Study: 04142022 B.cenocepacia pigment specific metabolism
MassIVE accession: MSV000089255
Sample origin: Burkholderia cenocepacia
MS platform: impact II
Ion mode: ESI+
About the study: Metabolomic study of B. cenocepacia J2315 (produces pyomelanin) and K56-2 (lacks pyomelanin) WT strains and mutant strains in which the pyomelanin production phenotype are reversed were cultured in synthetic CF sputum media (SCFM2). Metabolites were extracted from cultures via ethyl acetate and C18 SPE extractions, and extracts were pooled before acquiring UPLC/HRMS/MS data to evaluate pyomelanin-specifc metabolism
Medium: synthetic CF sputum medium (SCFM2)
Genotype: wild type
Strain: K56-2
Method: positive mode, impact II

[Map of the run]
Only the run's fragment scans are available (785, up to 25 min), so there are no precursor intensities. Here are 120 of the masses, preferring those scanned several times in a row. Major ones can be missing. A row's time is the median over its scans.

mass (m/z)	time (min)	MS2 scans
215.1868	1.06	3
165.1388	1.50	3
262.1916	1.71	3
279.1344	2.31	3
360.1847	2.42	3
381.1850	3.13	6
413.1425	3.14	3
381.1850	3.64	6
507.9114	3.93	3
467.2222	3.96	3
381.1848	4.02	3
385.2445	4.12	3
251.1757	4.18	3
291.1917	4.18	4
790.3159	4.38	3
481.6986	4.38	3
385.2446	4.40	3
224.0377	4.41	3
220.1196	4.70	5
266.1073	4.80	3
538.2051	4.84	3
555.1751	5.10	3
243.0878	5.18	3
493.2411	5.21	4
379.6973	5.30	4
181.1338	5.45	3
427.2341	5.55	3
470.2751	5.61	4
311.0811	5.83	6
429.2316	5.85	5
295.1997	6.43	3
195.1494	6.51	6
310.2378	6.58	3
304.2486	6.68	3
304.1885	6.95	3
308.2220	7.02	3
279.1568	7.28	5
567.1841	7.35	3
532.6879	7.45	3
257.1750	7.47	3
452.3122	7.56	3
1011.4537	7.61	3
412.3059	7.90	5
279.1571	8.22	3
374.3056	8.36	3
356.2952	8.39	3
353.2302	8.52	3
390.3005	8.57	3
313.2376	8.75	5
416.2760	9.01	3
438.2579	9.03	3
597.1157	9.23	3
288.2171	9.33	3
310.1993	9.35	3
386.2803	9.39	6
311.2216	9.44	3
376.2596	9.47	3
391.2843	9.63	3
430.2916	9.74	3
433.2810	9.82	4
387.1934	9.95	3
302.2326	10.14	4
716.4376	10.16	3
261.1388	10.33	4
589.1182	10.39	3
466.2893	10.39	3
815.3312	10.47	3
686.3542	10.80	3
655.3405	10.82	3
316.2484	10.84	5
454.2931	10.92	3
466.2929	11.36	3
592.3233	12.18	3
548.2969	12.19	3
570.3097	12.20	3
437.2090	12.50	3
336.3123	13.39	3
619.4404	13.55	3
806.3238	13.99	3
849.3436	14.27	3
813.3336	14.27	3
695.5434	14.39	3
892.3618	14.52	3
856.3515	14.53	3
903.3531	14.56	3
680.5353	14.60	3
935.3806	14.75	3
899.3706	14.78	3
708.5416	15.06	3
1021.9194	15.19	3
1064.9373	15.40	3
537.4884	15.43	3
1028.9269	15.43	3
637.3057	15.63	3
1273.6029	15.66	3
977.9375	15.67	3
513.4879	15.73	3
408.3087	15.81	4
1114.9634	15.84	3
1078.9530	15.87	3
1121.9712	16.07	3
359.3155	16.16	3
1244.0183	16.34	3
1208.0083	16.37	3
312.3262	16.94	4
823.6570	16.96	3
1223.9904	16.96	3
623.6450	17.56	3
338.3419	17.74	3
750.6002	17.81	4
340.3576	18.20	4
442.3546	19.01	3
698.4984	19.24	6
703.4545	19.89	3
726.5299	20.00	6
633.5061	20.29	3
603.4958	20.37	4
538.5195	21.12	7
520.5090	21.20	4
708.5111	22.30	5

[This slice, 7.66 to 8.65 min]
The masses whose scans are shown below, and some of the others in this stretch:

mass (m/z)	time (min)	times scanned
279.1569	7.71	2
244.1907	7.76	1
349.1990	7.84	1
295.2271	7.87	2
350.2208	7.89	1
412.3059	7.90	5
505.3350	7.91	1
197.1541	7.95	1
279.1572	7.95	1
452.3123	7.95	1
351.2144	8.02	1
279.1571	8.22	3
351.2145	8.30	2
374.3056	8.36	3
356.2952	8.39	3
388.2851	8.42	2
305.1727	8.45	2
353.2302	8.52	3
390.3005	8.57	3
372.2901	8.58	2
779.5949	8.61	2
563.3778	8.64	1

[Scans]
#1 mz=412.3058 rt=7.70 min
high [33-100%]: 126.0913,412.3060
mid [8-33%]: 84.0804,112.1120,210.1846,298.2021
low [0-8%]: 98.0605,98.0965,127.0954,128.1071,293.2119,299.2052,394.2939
Ion formula probably C23H42NO5+. This scan alone may not settle the call. (p = 0.75).
Peak assignments:
- 84.0804 C5H10N+
- 98.0605 C5H8NO+
- 98.0965 C6H12N+
- 112.1120 C7H14N+
- 126.0913 C7H12NO+
- 128.1071 C7H14NO+
- 210.1846 C13H24NO+
- 293.2119 C18H29O3+
- 298.2021 C16H28NO4+
- 412.3060 C23H42NO5+ (precursor)

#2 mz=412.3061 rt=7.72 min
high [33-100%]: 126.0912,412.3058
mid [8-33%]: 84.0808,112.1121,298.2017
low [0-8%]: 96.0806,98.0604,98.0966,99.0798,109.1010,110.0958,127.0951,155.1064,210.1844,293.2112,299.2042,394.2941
Ion formula probably C23H42NO5+. (p = 0.76).
Peak assignments:
- 84.0808 C5H10N+
- 109.1010 C8H13+
- 112.1121 C7H14N+
- 126.0912 C7H12NO+
- 210.1844 C13H24NO+
- 293.2112 C18H29O3+
- 298.2017 C16H28NO4+
- 394.2941 C23H40NO4+ (loss of H2O)
- 412.3058 C23H42NO5+ (precursor)

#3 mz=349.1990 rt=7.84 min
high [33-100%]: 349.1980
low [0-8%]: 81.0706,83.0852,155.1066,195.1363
Likely formula C18H30O5 ([M+Na]+, ion C18H30NaO5+). (p = 0.70).
Peak assignments:
- 81.0706 C6H9+
- 83.0852 C6H11+
- 155.1066 C9H15O2+
- 195.1363 C10H20NaO2+
- 349.1980 C18H30NaO5+ (precursor)
Possible structures for C18H30O5 [M+Na]+ (probability):
- O=C(OCCOCCOC(=O)C1CCCCC1)C1CCCCC1 (34%)
- something else (66%)

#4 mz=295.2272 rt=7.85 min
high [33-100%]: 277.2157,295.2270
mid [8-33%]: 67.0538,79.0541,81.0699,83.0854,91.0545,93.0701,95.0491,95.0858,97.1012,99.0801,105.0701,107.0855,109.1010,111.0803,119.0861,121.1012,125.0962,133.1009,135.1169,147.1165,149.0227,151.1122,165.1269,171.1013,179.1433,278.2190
Composition C18H31O3+; not identified further. (p = 1.00).
Peak assignments:
- 67.0538 C5H7+
- 79.0541 C6H7+
- 81.0699 C6H9+
- 83.0854 C6H11+
- 91.0545 C7H7+
- 93.0701 C7H9+
- 95.0491 C6H7O+
- 95.0858 C7H11+
- 97.1012 C7H13+
- 99.0801 C6H11O+
- 105.0701 C8H9+
- 107.0855 C8H11+
- 109.1010 C8H13+
- 111.0803 C7H11O+
- 119.0861 C9H11+
- 121.1012 C9H13+
- 125.0962 C8H13O+
- 133.1009 C10H13+
- 135.1169 C10H15+
- 147.1165 C11H15+
- 151.1122 C10H15O+
- 165.1269 C11H17O+
- 171.1013 C9H15O3+
- 179.1433 C12H19O+
- 277.2157 C18H29O2+ (loss of H2O)
- 295.2270 C18H31O3+ (precursor)

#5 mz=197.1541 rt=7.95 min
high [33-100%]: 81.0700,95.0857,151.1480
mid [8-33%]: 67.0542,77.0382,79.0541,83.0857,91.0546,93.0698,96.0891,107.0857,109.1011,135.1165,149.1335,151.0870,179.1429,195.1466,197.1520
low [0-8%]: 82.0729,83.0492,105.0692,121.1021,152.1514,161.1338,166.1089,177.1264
Composition C12H21O2+; not identified further. (p = 1.00).
Peak assignments:
- 67.0542 C5H7+
- 77.0382 C6H5+
- 79.0541 C6H7+
- 81.0700 C6H9+
- 83.0492 C5H7O+
- 83.0857 C6H11+
- 91.0546 C7H7+
- 93.0698 C7H9+
- 95.0857 C7H11+
- 105.0692 C8H9+
- 107.0857 C8H11+ (loss of C4H10O2)
- 109.1011 C8H13+ (loss of C4H8O2)
- 121.1021 C9H13+ (loss of C3H8O2)
- 135.1165 C10H15+ (loss of C2H6O2)
- 149.1335 C11H17+ (loss of CH4O2)
- 151.1480 C11H19+ (loss of CH2O2)
- 179.1429 C12H19O+ (loss of H2O)

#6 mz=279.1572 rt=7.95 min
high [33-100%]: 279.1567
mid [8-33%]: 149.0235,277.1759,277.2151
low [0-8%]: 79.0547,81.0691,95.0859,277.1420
Ion formula probably C14H24NaO4+.

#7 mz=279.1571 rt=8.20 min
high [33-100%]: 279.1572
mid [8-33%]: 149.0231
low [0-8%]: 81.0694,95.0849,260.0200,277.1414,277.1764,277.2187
Ion formula probably C14H24NaO4+.

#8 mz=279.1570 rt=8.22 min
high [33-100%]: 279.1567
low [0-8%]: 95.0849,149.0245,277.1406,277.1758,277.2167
Ion formula probably C14H24NaO4+. This scan alone may not settle the call.

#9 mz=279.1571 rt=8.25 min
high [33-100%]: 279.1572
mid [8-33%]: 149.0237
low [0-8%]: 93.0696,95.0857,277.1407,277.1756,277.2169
Ion formula probably C14H24NaO4+.

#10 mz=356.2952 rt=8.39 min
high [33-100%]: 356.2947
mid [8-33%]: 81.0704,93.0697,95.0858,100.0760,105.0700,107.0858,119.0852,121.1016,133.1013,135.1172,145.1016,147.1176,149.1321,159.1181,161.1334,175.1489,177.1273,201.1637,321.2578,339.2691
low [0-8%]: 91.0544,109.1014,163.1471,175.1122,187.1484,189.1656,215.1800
Likely formula C24H41NO3 ([M+H-2H2O]+, ion C24H38NO+). (p = 0.81).
Peak assignments:
- 81.0704 C6H9+
- 91.0544 C7H7+
- 93.0697 C7H9+
- 95.0858 C7H11+
- 100.0760 C5H10NO+
- 105.0700 C8H9+
- 107.0858 C8H11+
- 109.1014 C8H13+
- 119.0852 C9H11+
- 121.1016 C9H13+
- 133.1013 C10H13+
- 135.1172 C10H15+
- 145.1016 C11H13+
- 147.1176 C11H15+
- 149.1321 C11H17+
- 161.1334 C12H17+
- 175.1122 C12H15O+
- 175.1489 C13H19+
- 177.1273 C12H17O+
- 187.1484 C14H19+
- 201.1637 C15H21+
- 215.1800 C16H23+
- 321.2578 C24H33+ (loss of H2O + NH3)
- 339.2691 C24H35O+ (loss of NH3)
- 356.2947 C24H38NO+ (precursor)
Possible structures (probability):
- CC(CCC(N)=O)C1CCC2C3CC(O)C4CC(O)CCC4(C)C3CCC12C as [M+H-2H2O]+ (in silico) (8%)
- CC(CCC(N)=O)C1CCC2C3C(O)CC4CC(O)CCC4(C)C3CCC12C as [M+H-2H2O]+ (4%)
- CC(CCC(N)=O)C1CCC2C3CC=C4CC(O)CCC4(C)C3CCC12C as [M+H-H2O]+ (3%)
- something else (85%)

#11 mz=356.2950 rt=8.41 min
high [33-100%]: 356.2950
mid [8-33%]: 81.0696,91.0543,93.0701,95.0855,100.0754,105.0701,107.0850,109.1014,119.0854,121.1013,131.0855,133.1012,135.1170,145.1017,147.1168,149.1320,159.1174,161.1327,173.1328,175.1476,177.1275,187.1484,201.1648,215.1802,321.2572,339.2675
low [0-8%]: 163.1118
Composition C24H38NO+; not identified further. (p = 0.99). Class: Steroids and steroid derivatives.
Peak assignments:
- 81.0696 C6H9+
- 91.0543 C7H7+
- 93.0701 C7H9+
- 95.0855 C7H11+
- 100.0754 C5H10NO+
- 105.0701 C8H9+
- 107.0850 C8H11+
- 109.1014 C8H13+
- 119.0854 C9H11+
- 121.1013 C9H13+
- 131.0855 C10H11+
- 133.1012 C10H13+
- 135.1170 C10H15+
- 145.1017 C11H13+
- 147.1168 C11H15+
- 149.1320 C11H17+
- 159.1174 C12H15+
- 161.1327 C12H17+
- 163.1118 C11H15O+
- 173.1328 C13H17+
- 175.1476 C13H19+
- 177.1275 C12H17O+
- 187.1484 C14H19+
- 215.1802 C16H23+
- 321.2572 C24H33+ (loss of H2O + NH3)
- 339.2675 C24H35O+ (loss of NH3)
- 356.2950 C24H38NO+ (precursor)

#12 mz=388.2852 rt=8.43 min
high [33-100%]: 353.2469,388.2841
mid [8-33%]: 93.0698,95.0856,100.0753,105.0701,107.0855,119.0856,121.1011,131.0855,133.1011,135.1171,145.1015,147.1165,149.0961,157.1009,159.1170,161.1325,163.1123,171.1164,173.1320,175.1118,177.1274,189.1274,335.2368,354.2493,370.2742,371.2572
Likely formula C24H37NO3 ([M+H]+, ion C24H38NO3+). (p = 0.82). Class: Steroids and steroid derivatives.
Peak assignments:
- 93.0698 C7H9+
- 95.0856 C7H11+
- 100.0753 C5H10NO+
- 105.0701 C8H9+
- 107.0855 C8H11+
- 119.0856 C9H11+
- 121.1011 C9H13+
- 131.0855 C10H11+
- 133.1011 C10H13+
- 135.1171 C10H15+
- 145.1015 C11H13+
- 147.1165 C11H15+
- 149.0961 C10H13O+
- 157.1009 C12H13+
- 159.1170 C12H15+
- 161.1325 C12H17+
- 163.1123 C11H15O+
- 171.1164 C13H15+
- 173.1320 C13H17+
- 175.1118 C12H15O+
- 177.1274 C12H17O+
- 189.1274 C13H17O+
- 335.2368 C24H31O+ (loss of 2 H2O + NH3)
- 353.2469 C24H33O2+ (loss of H2O + NH3)
- 370.2742 C24H36NO2+ (loss of H2O)
- 371.2572 C24H35O3+ (loss of NH3)
- 388.2841 C24H38NO3+ (precursor)
Possible structures for C24H37NO3 [M+H]+ (probability):
- CC(CCC(N)=O)C1CCC2C3CC(=O)C4CC(=O)CCC4(C)C3CCC12C (in silico) (8%)
- CC(CCC(N)=O)C1CCC2C3C(=O)CC4CC(=O)CCC4(C)C3CCC12C (in silico) (7%)
- something else (85%)

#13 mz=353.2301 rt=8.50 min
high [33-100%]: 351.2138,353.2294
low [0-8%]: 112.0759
Ion formula probably C18H34NaO5+. This scan alone may not settle the call.

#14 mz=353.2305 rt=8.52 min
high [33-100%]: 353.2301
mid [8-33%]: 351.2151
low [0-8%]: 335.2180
Ion formula probably C18H34NaO5+. This scan alone may not settle the call.

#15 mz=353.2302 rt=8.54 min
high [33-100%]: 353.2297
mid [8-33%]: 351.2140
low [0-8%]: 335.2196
Ion formula probably C18H34NaO5+. This scan alone may not settle the call.

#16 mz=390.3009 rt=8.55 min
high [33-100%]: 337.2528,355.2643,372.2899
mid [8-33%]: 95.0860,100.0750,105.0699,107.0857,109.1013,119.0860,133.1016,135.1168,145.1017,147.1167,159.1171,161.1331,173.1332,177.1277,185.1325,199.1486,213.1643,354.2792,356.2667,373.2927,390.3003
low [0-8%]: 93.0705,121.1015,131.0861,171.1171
Composition C24H40NO3+; not identified further. (p = 1.00).
Peak assignments:
- 93.0705 C7H9+
- 95.0860 C7H11+
- 100.0750 C5H10NO+
- 105.0699 C8H9+
- 107.0857 C8H11+
- 109.1013 C8H13+
- 119.0860 C9H11+
- 121.1015 C9H13+
- 131.0861 C10H11+
- 133.1016 C10H13+
- 135.1168 C10H15+
- 145.1017 C11H13+
- 147.1167 C11H15+
- 159.1171 C12H15+
- 161.1331 C12H17+
- 171.1171 C13H15+
- 173.1332 C13H17+
- 177.1277 C12H17O+
- 185.1325 C14H17+
- 199.1486 C15H19+
- 213.1643 C16H21+
- 337.2528 C24H33O+ (loss of 2 H2O + NH3)
- 354.2792 C24H36NO+ (loss of 2 H2O)
- 355.2643 C24H35O2+ (loss of H2O + NH3)
- 372.2899 C24H38NO2+ (loss of H2O)
- 390.3003 C24H40NO3+ (precursor)

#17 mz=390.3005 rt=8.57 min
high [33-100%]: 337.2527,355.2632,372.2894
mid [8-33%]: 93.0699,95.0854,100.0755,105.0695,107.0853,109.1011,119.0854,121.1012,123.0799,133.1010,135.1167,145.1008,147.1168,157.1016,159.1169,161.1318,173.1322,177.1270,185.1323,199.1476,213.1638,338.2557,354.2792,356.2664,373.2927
Composition C24H40NO3+; not identified further. (p = 1.00). Class: Steroids and steroid derivatives.
Peak assignments:
- 93.0699 C7H9+
- 95.0854 C7H11+
- 100.0755 C5H10NO+
- 105.0695 C8H9+
- 107.0853 C8H11+
- 109.1011 C8H13+
- 119.0854 C9H11+
- 121.1012 C9H13+
- 123.0799 C8H11O+
- 133.1010 C10H13+
- 135.1167 C10H15+
- 145.1008 C11H13+
- 147.1168 C11H15+
- 157.1016 C12H13+
- 159.1169 C12H15+
- 161.1318 C12H17+
- 173.1322 C13H17+
- 177.1270 C12H17O+
- 185.1323 C14H17+
- 199.1476 C15H19+
- 213.1638 C16H21+
- 337.2527 C24H33O+ (loss of 2 H2O + NH3)
- 354.2792 C24H36NO+ (loss of 2 H2O)
- 355.2632 C24H35O2+ (loss of H2O + NH3)
- 372.2894 C24H38NO2+ (loss of H2O)

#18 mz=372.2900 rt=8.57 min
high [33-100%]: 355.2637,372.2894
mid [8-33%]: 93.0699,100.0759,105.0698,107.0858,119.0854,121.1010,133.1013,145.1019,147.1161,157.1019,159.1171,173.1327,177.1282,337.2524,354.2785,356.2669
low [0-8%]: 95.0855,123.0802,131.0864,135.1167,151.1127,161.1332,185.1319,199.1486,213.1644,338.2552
Composition C24H38NO2+; not identified further. (p = 0.99).
Peak assignments:
- 93.0699 C7H9+
- 95.0855 C7H11+
- 100.0759 C5H10NO+
- 105.0698 C8H9+
- 107.0858 C8H11+
- 119.0854 C9H11+
- 121.1010 C9H13+
- 123.0802 C8H11O+
- 131.0864 C10H11+
- 133.1013 C10H13+
- 135.1167 C10H15+
- 145.1019 C11H13+
- 147.1161 C11H15+
- 151.1127 C10H15O+
- 157.1019 C12H13+
- 159.1171 C12H15+
- 161.1332 C12H17+
- 173.1327 C13H17+
- 177.1282 C12H17O+
- 185.1319 C14H17+
- 199.1486 C15H19+
- 213.1644 C16H21+
- 337.2524 C24H33O+ (loss of H2O + NH3)
- 354.2785 C24H36NO+ (loss of H2O)
- 355.2637 C24H35O2+ (loss of NH3)
- 372.2894 C24H38NO2+ (precursor)

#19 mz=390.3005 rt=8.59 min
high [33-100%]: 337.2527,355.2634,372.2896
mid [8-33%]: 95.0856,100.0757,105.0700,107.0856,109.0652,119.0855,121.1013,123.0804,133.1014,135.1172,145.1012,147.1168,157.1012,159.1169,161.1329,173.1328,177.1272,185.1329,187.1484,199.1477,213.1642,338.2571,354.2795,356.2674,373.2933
Composition C24H40NO3+; not identified further. (p = 1.00).
Peak assignments:
- 95.0856 C7H11+
- 100.0757 C5H10NO+
- 105.0700 C8H9+
- 107.0856 C8H11+
- 109.0652 C7H9O+
- 119.0855 C9H11+
- 121.1013 C9H13+
- 123.0804 C8H11O+
- 133.1014 C10H13+
- 135.1172 C10H15+
- 145.1012 C11H13+
- 147.1168 C11H15+
- 157.1012 C12H13+
- 159.1169 C12H15+
- 161.1329 C12H17+
- 173.1328 C13H17+
- 177.1272 C12H17O+
- 185.1329 C14H17+
- 187.1484 C14H19+
- 199.1477 C15H19+
- 213.1642 C16H21+
- 337.2527 C24H33O+ (loss of 2 H2O + NH3)
- 354.2795 C24H36NO+ (loss of 2 H2O)
- 355.2634 C24H35O2+ (loss of H2O + NH3)
- 372.2896 C24H38NO2+ (loss of H2O)

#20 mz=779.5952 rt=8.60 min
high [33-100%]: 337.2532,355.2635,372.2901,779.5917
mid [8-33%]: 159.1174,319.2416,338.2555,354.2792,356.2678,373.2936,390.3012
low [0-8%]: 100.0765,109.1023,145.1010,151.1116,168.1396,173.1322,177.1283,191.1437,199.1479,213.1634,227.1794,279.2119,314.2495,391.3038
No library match. Formula: undetermined. Fragments with one fitting formula: 159.1174 C12H15+, 151.1116 C10H15O+.

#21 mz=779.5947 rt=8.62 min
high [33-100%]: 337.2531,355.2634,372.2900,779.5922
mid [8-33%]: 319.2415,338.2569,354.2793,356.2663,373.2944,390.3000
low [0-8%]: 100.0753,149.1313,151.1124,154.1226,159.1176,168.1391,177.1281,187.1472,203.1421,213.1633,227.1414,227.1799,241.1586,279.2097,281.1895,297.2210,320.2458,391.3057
Ion formula probably C48H79N2O6+. Another ion of the same compound would help confirm this. (p = 0.74).
Peak assignments:
- 100.0753 C5H10NO+
- 151.1124 C10H15O+
- 159.1176 C12H15+
- 168.1391 C10H18NO+
- 177.1281 C12H17O+
- 213.1633 C16H21+
- 227.1799 C17H23+
- 241.1586 C17H21O+
- 297.2210 C21H29O+
- 319.2415 C24H31+
- 337.2531 C24H33O+
- 354.2793 C24H36NO+
- 355.2634 C24H35O2+
- 372.2900 C24H38NO2+
- 390.3000 C24H40NO3+
- 779.5922 C48H79N2O6+ (precursor)

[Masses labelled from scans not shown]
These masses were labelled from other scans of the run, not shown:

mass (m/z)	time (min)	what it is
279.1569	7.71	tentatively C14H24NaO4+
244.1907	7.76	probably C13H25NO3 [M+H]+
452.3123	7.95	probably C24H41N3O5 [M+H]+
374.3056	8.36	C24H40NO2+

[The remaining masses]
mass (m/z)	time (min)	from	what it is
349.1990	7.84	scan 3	probably C18H30O5 [M+Na]+
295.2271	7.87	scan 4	C18H31O3+
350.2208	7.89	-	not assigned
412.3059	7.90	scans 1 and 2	tentatively C23H42NO5+
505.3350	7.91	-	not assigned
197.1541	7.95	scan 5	C12H21O2+
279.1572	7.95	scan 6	tentatively C14H24NaO4+
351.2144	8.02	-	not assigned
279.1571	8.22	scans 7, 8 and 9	tentatively C14H24NaO4+
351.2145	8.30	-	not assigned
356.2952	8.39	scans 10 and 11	probably C24H41NO3 [M+H-2H2O]+
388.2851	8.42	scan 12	probably C24H37NO3 [M+H]+
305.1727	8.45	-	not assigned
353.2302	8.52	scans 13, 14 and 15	tentatively C18H34NaO5+
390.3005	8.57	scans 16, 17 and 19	C24H40NO3+
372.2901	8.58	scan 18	C24H38NO2+
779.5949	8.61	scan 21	tentatively C48H79N2O6+
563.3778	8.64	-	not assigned